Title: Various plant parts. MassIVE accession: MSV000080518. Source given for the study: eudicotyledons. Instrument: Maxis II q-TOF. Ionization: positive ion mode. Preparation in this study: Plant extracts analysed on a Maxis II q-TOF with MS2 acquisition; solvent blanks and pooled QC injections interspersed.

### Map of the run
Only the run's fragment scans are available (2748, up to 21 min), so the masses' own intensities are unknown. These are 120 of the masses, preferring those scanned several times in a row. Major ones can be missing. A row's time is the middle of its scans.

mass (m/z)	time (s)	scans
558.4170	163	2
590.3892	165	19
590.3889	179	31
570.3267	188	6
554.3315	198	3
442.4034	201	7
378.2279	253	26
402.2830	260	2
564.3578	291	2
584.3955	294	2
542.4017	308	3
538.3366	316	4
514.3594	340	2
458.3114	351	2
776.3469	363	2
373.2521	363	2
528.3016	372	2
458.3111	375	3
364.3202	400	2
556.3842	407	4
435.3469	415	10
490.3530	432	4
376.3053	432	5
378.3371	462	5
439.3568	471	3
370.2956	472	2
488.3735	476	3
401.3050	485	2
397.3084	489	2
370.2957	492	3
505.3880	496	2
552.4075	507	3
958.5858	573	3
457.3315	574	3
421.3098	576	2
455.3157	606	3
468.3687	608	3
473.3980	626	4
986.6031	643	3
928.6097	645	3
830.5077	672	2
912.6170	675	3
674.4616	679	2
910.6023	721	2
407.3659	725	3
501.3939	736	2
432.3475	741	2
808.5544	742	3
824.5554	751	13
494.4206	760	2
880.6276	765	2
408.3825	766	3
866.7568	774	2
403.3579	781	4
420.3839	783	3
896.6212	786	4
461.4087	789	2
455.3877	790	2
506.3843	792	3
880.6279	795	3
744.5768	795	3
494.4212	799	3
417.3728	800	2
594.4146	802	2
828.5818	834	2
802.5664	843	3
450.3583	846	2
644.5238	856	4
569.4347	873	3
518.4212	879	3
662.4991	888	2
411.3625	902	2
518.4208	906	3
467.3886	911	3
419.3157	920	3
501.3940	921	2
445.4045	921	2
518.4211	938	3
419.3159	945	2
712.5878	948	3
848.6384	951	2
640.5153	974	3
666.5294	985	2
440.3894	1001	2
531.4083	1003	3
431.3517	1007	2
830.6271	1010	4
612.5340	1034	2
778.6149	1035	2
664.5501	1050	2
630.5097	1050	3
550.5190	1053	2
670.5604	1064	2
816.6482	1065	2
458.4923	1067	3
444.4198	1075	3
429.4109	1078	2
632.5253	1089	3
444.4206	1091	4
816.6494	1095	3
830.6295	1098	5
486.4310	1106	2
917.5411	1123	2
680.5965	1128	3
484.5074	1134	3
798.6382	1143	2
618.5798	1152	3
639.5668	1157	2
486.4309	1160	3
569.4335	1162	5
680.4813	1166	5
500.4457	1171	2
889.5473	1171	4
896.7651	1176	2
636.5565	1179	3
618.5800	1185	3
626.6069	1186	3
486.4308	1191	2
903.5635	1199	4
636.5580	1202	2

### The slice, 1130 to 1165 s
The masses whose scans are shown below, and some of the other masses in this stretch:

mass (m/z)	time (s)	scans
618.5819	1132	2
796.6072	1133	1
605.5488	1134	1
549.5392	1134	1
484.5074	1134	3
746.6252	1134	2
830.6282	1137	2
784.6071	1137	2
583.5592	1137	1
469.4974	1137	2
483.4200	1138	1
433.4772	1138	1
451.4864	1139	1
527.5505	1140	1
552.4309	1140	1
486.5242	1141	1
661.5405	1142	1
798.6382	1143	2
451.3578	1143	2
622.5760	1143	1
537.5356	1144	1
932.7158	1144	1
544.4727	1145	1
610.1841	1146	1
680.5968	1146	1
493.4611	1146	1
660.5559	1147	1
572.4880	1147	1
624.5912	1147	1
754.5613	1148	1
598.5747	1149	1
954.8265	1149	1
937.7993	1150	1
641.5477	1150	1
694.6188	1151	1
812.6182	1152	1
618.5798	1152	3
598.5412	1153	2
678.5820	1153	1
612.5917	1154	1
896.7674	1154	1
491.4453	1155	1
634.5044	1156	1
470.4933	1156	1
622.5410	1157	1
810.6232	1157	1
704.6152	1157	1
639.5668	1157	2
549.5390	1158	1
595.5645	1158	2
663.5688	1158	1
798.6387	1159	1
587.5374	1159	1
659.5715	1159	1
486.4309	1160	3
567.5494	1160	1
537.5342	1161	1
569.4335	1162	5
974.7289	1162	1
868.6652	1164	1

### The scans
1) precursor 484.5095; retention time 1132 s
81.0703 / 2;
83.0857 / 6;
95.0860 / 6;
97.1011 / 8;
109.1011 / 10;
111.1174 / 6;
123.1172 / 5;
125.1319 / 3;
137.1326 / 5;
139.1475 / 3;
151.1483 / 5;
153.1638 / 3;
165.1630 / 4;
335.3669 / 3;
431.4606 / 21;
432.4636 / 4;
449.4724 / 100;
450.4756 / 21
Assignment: C31H66NO2+; most likely C31H62O2 as [M+NH4]+. No structure assigned. (p = 0.96). Likely class: Fatty Acyls.
Annotated peaks: 83.0857 C6H11+; 95.0860 C7H11+; 97.1011 C7H13+; 109.1011 C8H13+; 111.1174 C8H15+; 137.1326 C10H17+; 151.1483 C11H19+; 165.1630 C12H21+; 431.4606 C31H59+; 449.4724 C31H61O+

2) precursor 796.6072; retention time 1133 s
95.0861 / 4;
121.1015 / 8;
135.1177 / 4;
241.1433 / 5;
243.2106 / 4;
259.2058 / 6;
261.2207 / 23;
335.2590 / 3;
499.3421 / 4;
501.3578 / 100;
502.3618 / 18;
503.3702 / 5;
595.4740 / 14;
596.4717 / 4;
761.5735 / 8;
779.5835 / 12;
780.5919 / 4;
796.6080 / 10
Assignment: Precursor loses NH3 to 779.5835.

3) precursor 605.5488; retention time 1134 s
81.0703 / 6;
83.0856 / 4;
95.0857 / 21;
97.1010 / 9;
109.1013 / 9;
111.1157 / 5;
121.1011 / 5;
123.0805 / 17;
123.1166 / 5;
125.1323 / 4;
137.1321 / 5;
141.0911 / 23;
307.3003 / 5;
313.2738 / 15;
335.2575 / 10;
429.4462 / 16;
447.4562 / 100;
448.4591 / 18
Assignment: Ion formula probably C39H73O4+. (p = 0.65).
Annotated peaks: 81.0703 C6H9+; 83.0856 C6H11+; 95.0857 C7H11+; 97.1010 C7H13+; 109.1013 C8H13+; 123.0805 C8H11O+; 125.1323 C9H17+; 137.1321 C10H17+; 141.0911 C8H13O2+; 307.3003 C21H39O+; 313.2738 C19H37O3+; 335.2575 C21H35O3+; 429.4462 C31H57+; 447.4562 C31H59O+

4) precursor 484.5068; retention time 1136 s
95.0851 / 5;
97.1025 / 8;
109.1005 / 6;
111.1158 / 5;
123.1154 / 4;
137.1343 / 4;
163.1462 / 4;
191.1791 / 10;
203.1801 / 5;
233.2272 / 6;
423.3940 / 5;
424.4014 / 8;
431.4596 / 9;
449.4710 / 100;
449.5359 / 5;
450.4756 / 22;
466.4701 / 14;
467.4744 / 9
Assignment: C31H66NO2+; most likely C31H62O2 as [M+NH4]+. No structure assigned. (p = 0.94). Likely class: Fatty Acyls.
Annotated peaks: 95.0851 C7H11+; 109.1005 C8H13+; 111.1158 C8H15+; 191.1791 C14H23+; 233.2272 C17H29+; 431.4596 C31H59+; 449.4710 C31H61O+

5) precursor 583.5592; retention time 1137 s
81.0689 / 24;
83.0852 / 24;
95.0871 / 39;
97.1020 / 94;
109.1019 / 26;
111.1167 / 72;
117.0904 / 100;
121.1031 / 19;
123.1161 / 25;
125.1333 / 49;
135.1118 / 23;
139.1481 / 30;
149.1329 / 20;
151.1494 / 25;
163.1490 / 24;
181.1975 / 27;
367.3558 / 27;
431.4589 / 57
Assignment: By mass alone: 139.1481 C10H19+, 111.1167 C8H15+, 83.0852 C6H11+.

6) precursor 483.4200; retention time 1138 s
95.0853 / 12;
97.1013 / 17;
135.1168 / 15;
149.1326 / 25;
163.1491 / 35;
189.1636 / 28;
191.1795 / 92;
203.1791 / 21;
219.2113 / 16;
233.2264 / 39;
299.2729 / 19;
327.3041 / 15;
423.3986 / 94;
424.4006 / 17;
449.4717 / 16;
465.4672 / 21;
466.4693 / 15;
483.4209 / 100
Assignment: C33H55O2+; most likely C33H54O2 as [M+H]+. No structure assigned. (p = 0.92). Likely class: Prenol lipids.
Annotated peaks: 95.0853 C7H11+; 97.1013 C7H13+; 189.1636 C14H21+; 191.1795 C14H23+; 219.2113 C16H27+; 233.2264 C17H29+; 299.2729 C22H35+; 327.3041 C24H39+; 423.3986 C31H51+; 483.4209 precursor

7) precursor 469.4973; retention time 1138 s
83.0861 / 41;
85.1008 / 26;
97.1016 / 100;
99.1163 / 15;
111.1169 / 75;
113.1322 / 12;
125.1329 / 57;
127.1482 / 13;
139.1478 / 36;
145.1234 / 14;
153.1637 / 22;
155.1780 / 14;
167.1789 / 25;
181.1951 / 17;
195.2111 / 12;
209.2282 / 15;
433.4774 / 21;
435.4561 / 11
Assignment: C31H65O2+; most likely C31H64O2 as [M+H]+. No structure assigned. (p = 0.78). Likely class: Fatty Acyls.
Annotated peaks: 83.0861 C6H11+; 85.1008 C6H13+; 97.1016 C7H13+; 99.1163 C7H15+; 111.1169 C8H15+; 113.1322 C8H17+; 125.1329 C9H17+; 127.1482 C9H19+; 139.1478 C10H19+; 153.1637 C11H21+; 167.1789 C12H23+; 181.1951 C13H25+; 195.2111 C14H27+; 433.4774 C31H61+; 435.4561 C30H59O+

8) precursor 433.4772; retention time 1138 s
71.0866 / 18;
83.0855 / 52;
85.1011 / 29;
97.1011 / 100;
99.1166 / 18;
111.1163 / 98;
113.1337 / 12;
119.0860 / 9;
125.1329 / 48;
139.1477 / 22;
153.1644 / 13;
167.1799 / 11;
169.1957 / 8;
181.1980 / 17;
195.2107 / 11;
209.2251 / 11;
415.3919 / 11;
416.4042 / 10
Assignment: Appears at about the same time as scan 7, and the two masses fit one molecule, C31H64O2, as [M+H]+ there and [M+H-2H2O]+ here. From this scan alone: Formula candidates: C31H61+, score 0.70. If C31H61+: fragments: 195.2107 C14H27+, 169.1957 C12H25+, 167.1799 C12H23+, 153.1644 C11H21+, 139.1477 C10H19+, 125.1329 C9H17+, 111.1163 C8H15+, 99.1166 C7H15+, 97.1011 C7H13+, 85.1011 C6H13+, 83.0855 C6H11+.

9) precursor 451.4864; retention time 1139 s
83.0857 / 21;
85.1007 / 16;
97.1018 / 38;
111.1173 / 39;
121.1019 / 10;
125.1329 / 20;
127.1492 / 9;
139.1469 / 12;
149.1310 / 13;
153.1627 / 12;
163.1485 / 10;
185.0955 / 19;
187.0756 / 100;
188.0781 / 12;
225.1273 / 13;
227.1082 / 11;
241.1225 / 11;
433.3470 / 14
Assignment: Ion formula probably C31H63O+. This ion alone may not settle the call.

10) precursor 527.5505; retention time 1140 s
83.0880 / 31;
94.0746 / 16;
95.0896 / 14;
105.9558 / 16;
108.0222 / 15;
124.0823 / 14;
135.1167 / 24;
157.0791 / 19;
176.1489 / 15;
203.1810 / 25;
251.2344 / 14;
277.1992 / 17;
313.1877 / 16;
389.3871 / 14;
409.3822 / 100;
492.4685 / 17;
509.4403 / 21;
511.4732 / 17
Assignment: Ion formula probably C33H71N2O2+. This ion alone may not settle the call. Much of the strong signal is not assigned to this ion.

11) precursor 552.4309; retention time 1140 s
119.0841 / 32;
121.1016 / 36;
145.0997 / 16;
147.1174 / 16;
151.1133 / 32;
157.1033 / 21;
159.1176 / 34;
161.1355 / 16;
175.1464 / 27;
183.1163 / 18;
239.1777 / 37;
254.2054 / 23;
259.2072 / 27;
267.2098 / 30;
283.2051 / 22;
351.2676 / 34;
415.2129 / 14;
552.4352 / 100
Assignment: No annotation.

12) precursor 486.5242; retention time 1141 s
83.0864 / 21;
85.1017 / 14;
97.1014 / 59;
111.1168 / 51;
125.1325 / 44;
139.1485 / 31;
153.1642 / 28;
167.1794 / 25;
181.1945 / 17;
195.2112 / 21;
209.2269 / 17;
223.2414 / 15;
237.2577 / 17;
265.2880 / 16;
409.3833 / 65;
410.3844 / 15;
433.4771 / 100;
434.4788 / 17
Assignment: Elutes with scan 7, and together they fit one molecule, C31H64O2, as [M+H]+ there and [M+NH4]+ here. That would make the ion C31H68NO2+.
Annotated peaks: 83.0864 C6H11+; 85.1017 C6H13+; 97.1014 C7H13+; 111.1168 C8H15+; 125.1325 C9H17+; 139.1485 C10H19+; 153.1642 C11H21+; 167.1794 C12H23+; 181.1945 C13H25+; 195.2112 C14H27+; 209.2269 C15H29+; 223.2414 C16H31+; 237.2577 C17H33+; 265.2880 C19H37+; 433.4771 C31H61+

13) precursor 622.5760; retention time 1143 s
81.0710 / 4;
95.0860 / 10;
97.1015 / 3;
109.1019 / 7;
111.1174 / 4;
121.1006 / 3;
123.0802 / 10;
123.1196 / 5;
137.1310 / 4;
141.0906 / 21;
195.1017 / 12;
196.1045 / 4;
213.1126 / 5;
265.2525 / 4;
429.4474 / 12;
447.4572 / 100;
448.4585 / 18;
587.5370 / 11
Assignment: C39H76NO4+; most likely C39H72O4 as [M+NH4]+. No structure assigned. (p = 0.80).
Annotated peaks: 95.0860 C7H11+; 109.1019 C8H13+; 123.0802 C8H11O+; 141.0906 C8H13O2+; 195.1017 C11H15O3+; 213.1126 C11H17O4+; 447.4572 C31H59O+; 587.5370 C39H71O3+

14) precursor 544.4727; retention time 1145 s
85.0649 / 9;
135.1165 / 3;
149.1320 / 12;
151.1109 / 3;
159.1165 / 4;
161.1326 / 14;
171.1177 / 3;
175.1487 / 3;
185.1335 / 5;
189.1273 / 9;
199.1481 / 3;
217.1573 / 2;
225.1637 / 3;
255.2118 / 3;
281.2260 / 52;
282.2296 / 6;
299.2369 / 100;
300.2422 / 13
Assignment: Formula candidates: C35H62NO3+, score 0.80. The first would be C35H61NO3 as [M+H]+. If C35H62NO3+: assigned product ions: 299.2369 C21H31O+, 281.2260 C21H29+, 189.1273 C13H17O+, 85.0649 C5H9O+.

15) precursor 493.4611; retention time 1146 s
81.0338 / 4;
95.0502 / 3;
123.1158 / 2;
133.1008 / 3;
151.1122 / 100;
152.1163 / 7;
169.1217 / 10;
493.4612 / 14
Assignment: Formula candidates: C32H61O3+, score 0.88. If C32H61O3+: assigned product ions: 169.1217 C10H17O2+, 151.1122 C10H15O+.

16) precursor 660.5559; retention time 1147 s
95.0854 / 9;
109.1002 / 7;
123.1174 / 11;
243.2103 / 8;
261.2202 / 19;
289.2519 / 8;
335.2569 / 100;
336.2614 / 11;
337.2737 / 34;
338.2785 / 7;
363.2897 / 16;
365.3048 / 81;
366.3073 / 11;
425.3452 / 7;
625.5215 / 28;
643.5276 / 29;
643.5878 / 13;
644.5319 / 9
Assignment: diacylglycerol; DG 38:5; C41H70O5; [M+NH4]+.
Annotated peaks: 95.0854 C7H11+; 109.1002 C8H13+; 243.2103 C18H27+; 261.2202 C18H29O+; 289.2519 C20H33O+; 335.2569 C21H35O3+; 337.2737 C21H37O3+; 363.2897 C23H39O3+; 365.3048 C23H41O3+; 625.5215 C41H69O4+; 643.5276 C41H71O5+

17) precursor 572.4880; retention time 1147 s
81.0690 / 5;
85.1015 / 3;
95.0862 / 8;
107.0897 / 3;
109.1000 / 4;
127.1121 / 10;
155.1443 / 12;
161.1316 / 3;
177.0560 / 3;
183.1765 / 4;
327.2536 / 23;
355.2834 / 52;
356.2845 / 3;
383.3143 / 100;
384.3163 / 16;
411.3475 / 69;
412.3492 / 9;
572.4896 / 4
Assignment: Level 3: TG 30:0 | C33H62O6 | [M+NH4]+.
Annotated peaks: 81.0690 C6H9+; 95.0862 C7H11+; 127.1121 C8H15O+; 327.2536 C19H35O4+; 355.2834 C21H39O4+; 383.3143 C23H43O4+; 411.3475 C25H47O4+; 572.4896 precursor

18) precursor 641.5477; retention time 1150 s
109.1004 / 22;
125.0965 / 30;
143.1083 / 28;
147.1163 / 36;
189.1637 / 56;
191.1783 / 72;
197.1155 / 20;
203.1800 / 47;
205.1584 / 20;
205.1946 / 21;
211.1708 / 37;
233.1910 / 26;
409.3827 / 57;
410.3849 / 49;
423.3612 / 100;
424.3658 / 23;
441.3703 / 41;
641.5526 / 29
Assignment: Ion formula C42H73O4+; adduct and structure open. (p = 0.94). Likely class: Prenol lipids.
Annotated peaks: 109.1004 C8H13+; 125.0965 C8H13O+; 189.1637 C14H21+; 205.1584 C14H21O+; 205.1946 C15H25+; 233.1910 C16H25O+; 409.3827 C30H49+; 423.3612 C30H47O+; 641.5526 precursor

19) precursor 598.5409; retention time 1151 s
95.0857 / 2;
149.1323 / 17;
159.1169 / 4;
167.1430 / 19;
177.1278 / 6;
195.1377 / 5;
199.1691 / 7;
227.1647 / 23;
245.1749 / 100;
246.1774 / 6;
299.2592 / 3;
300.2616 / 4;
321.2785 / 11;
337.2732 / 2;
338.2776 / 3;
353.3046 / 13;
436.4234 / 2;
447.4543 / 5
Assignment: Ion formula probably C36H72NO5+. (p = 0.60).
Annotated peaks: 167.1430 C11H19O+; 177.1278 C12H17O+; 195.1377 C12H19O2+; 199.1691 C12H23O2+; 227.1647 C13H23O3+; 245.1749 C13H25O4+; 321.2785 C21H37O2+; 353.3046 C22H41O3+; 447.4543 C31H59O+

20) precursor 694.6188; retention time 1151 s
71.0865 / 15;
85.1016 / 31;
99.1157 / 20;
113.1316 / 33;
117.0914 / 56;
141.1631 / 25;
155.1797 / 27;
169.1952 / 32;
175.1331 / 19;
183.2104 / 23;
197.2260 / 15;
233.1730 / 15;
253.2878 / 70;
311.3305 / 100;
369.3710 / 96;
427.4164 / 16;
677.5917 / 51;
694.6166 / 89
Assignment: C39H84NO8+; most likely C39H80O8 as [M+NH4]+. No structure assigned. (p = 0.96). Likely class: Organooxygen compounds.
Possible structures for C39H80O8 [M+NH4]+ (probability): CCCCCCCCCCCCCCCCCCOC(C)COC(C)COC(C)COC(C)COC(C)COC(C)COC(C)CO, p=0.08; CCCCCCCCCCCCCCCCCCOCC(C)OCC(C)OCC(C)OCC(C)OCC(C)OCC(C)OCC(C)O (in silico), p=0.07; something else, p=0.85
Annotated peaks: 85.1016 C6H13+; 113.1316 C8H17+; 117.0914 C6H13O2+; 141.1631 C10H21+; 155.1797 C11H23+; 169.1952 C12H25+; 175.1331 C9H19O3+; 183.2104 C13H27+; 197.2260 C14H29+; 253.2878 C18H37+; 311.3305 C21H43O+; 369.3710 C24H49O2+; 677.5917 C39H81O8+; 694.6166 precursor

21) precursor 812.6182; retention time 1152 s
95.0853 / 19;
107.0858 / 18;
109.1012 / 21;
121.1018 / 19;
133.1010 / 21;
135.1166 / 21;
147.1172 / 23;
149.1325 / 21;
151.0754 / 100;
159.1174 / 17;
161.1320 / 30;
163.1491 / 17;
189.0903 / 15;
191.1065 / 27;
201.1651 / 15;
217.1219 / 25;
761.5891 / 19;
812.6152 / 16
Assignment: By mass alone: 109.1012 C8H13+, 107.0858 C8H11+, 95.0853 C7H11+.

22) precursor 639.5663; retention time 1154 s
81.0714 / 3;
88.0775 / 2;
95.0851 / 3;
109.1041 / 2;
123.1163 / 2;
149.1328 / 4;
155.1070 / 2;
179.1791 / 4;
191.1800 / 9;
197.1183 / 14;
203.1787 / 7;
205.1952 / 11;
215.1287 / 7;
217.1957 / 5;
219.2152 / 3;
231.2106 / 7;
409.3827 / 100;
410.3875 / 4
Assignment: Ion formula C38H75N2O5+; adduct and structure open. This ion alone may not settle the call.

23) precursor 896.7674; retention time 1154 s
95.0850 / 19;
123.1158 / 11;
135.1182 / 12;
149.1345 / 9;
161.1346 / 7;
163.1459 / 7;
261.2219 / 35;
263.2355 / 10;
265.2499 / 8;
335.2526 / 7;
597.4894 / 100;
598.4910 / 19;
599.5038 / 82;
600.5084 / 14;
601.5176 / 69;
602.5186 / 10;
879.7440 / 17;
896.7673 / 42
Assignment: Level 3: TG 54:6 | C57H98O6 | [M+NH4]+. Sum composition; the individual chains are not resolved.
Annotated peaks: 95.0850 C7H11+; 261.2219 C18H29O+; 597.4894 C39H65O4+; 599.5038 C39H67O4+; 601.5176 C39H69O4+; 879.7440 C57H99O6+; 896.7673 precursor

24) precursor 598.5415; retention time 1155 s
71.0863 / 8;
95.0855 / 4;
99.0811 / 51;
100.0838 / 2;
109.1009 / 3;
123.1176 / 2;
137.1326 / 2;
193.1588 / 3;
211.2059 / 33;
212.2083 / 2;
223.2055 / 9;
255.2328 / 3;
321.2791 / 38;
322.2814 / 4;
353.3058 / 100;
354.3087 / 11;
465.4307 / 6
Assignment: C36H72NO5+; most likely C36H68O5 as [M+NH4]+. No structure assigned. (p = 0.99).
Annotated peaks: 71.0863 C5H11+; 99.0811 C6H11O+; 211.2059 C14H27O+; 223.2055 C15H27O+; 321.2791 C21H37O2+; 353.3058 C22H41O3+; 465.4307 C30H57O3+

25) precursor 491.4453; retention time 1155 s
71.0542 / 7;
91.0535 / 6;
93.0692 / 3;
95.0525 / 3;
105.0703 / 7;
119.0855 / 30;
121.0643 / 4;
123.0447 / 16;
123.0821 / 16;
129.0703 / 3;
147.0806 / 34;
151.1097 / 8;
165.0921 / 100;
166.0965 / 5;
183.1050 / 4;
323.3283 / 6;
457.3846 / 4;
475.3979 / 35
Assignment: By mass alone: 123.0447 C7H7O2+, 119.0855 C9H11+, 105.0703 C8H9+, 91.0535 C7H7+.

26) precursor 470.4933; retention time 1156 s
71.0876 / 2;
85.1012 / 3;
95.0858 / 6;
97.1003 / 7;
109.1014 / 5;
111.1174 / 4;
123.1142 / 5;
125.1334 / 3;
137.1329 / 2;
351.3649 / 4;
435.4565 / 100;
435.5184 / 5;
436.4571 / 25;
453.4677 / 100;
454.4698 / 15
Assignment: C30H64NO2+; most likely C30H60O2 as [M+NH4]+. No structure assigned. (p = 0.99). Likely class: Fatty Acyls.
Annotated peaks: 95.0858 C7H11+; 97.1003 C7H13+; 109.1014 C8H13+; 111.1174 C8H15+; 435.4565 C30H59O+; 453.4677 C30H61O2+

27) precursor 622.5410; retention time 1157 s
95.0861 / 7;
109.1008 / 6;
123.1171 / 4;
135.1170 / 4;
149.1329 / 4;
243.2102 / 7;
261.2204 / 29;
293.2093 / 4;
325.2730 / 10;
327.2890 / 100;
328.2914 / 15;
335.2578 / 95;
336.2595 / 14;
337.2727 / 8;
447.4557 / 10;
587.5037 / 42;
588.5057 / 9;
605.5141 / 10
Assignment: Fragments are those of a diacylglycerol. Mass fits DG 17:0_18:3, C38H68O5, as [M+NH4]+.
Annotated peaks: 95.0861 C7H11+; 109.1008 C8H13+; 243.2102 C18H27+; 261.2204 C18H29O+; 325.2730 C20H37O3+; 327.2890 C20H39O3+; 335.2578 C21H35O3+; 337.2727 C21H37O3+; 447.4557 C31H59O+; 587.5037 C38H67O4+; 605.5141 C38H69O5+

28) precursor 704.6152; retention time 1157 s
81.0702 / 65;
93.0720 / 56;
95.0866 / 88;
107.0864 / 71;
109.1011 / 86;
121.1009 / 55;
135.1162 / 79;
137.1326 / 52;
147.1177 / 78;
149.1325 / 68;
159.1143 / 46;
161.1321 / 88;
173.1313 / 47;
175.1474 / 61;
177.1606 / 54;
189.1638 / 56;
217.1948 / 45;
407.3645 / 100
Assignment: By mass alone: 137.1326 C10H17+, 109.1011 C8H13+, 81.0702 C6H9+.

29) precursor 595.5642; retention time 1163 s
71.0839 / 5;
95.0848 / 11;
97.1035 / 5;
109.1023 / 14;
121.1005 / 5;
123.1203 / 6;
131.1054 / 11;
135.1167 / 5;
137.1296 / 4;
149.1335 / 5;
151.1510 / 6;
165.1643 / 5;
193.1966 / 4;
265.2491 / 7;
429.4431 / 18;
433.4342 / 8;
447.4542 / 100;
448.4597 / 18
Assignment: Formula candidates: C38H75O4+, score 0.85. The first would be C38H74O4 as [M+H]+. If C38H75O4+: assigned product ions: 447.4542 C31H59O+, 165.1643 C12H21+, 95.0848 C7H11+.

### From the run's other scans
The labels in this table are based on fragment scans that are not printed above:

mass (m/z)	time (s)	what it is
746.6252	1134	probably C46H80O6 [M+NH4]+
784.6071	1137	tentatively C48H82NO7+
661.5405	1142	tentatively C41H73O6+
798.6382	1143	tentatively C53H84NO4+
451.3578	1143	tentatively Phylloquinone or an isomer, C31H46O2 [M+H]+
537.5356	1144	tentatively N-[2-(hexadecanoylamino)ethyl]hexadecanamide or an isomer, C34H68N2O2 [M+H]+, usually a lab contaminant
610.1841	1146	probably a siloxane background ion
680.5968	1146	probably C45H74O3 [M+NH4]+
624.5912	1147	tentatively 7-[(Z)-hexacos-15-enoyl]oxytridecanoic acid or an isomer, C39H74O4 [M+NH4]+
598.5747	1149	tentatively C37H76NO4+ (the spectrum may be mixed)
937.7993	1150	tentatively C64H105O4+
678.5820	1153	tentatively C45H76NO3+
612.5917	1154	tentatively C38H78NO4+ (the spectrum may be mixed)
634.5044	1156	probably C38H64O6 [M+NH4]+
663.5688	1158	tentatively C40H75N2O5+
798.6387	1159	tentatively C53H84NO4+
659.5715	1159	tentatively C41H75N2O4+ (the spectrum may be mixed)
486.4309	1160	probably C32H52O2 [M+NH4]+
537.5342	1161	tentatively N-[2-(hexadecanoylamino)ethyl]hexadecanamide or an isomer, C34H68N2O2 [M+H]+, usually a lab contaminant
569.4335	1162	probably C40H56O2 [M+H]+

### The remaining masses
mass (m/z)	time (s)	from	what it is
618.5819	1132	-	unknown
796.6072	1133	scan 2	unknown
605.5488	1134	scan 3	tentatively C39H73O4+
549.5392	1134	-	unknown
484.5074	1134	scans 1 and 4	probably C31H62O2 [M+NH4]+
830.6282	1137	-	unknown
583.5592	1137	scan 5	unknown
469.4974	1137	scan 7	probably C31H64O2 [M+H]+
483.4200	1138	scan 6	probably C33H54O2 [M+H]+
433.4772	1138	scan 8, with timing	probably [M+H-2H2O]+ of the molecule that gives 469.4974 (C31H64O2)
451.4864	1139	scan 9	tentatively C31H63O+
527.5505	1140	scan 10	tentatively C33H71N2O2+ (the spectrum may be mixed)
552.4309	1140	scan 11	unknown
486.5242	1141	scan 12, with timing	probably [M+NH4]+ of the molecule that gives 469.4974 (C31H64O2)
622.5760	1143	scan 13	probably C39H72O4 [M+NH4]+
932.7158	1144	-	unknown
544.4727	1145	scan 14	unknown
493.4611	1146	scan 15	unknown
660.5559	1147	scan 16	DG 38:5, C41H70O5 [M+NH4]+
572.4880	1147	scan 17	TG 30:0, C33H62O6 [M+NH4]+
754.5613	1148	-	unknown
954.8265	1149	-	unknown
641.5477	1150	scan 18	C42H73O4+
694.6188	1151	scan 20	probably C39H80O8 [M+NH4]+
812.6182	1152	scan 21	unknown
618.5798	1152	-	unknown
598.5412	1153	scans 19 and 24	probably C36H68O5 [M+NH4]+
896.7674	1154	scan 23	TG 54:6, C57H98O6 [M+NH4]+
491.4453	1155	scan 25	unknown
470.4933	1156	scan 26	probably C30H60O2 [M+NH4]+
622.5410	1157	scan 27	DG 17:0_18:3, C38H68O5 [M+NH4]+
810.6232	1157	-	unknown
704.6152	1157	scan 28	unknown
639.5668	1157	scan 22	probably C38H75N2O5+
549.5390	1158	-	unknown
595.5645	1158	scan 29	unknown
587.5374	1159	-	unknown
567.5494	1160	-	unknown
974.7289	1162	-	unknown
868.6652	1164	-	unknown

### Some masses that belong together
- At 1137 s, 3 masses probably come from one molecule, C31H64O2: 469.4974 [M+H]+, 486.5242 [M+NH4]+ and 433.4772 [M+H-2H2O]+.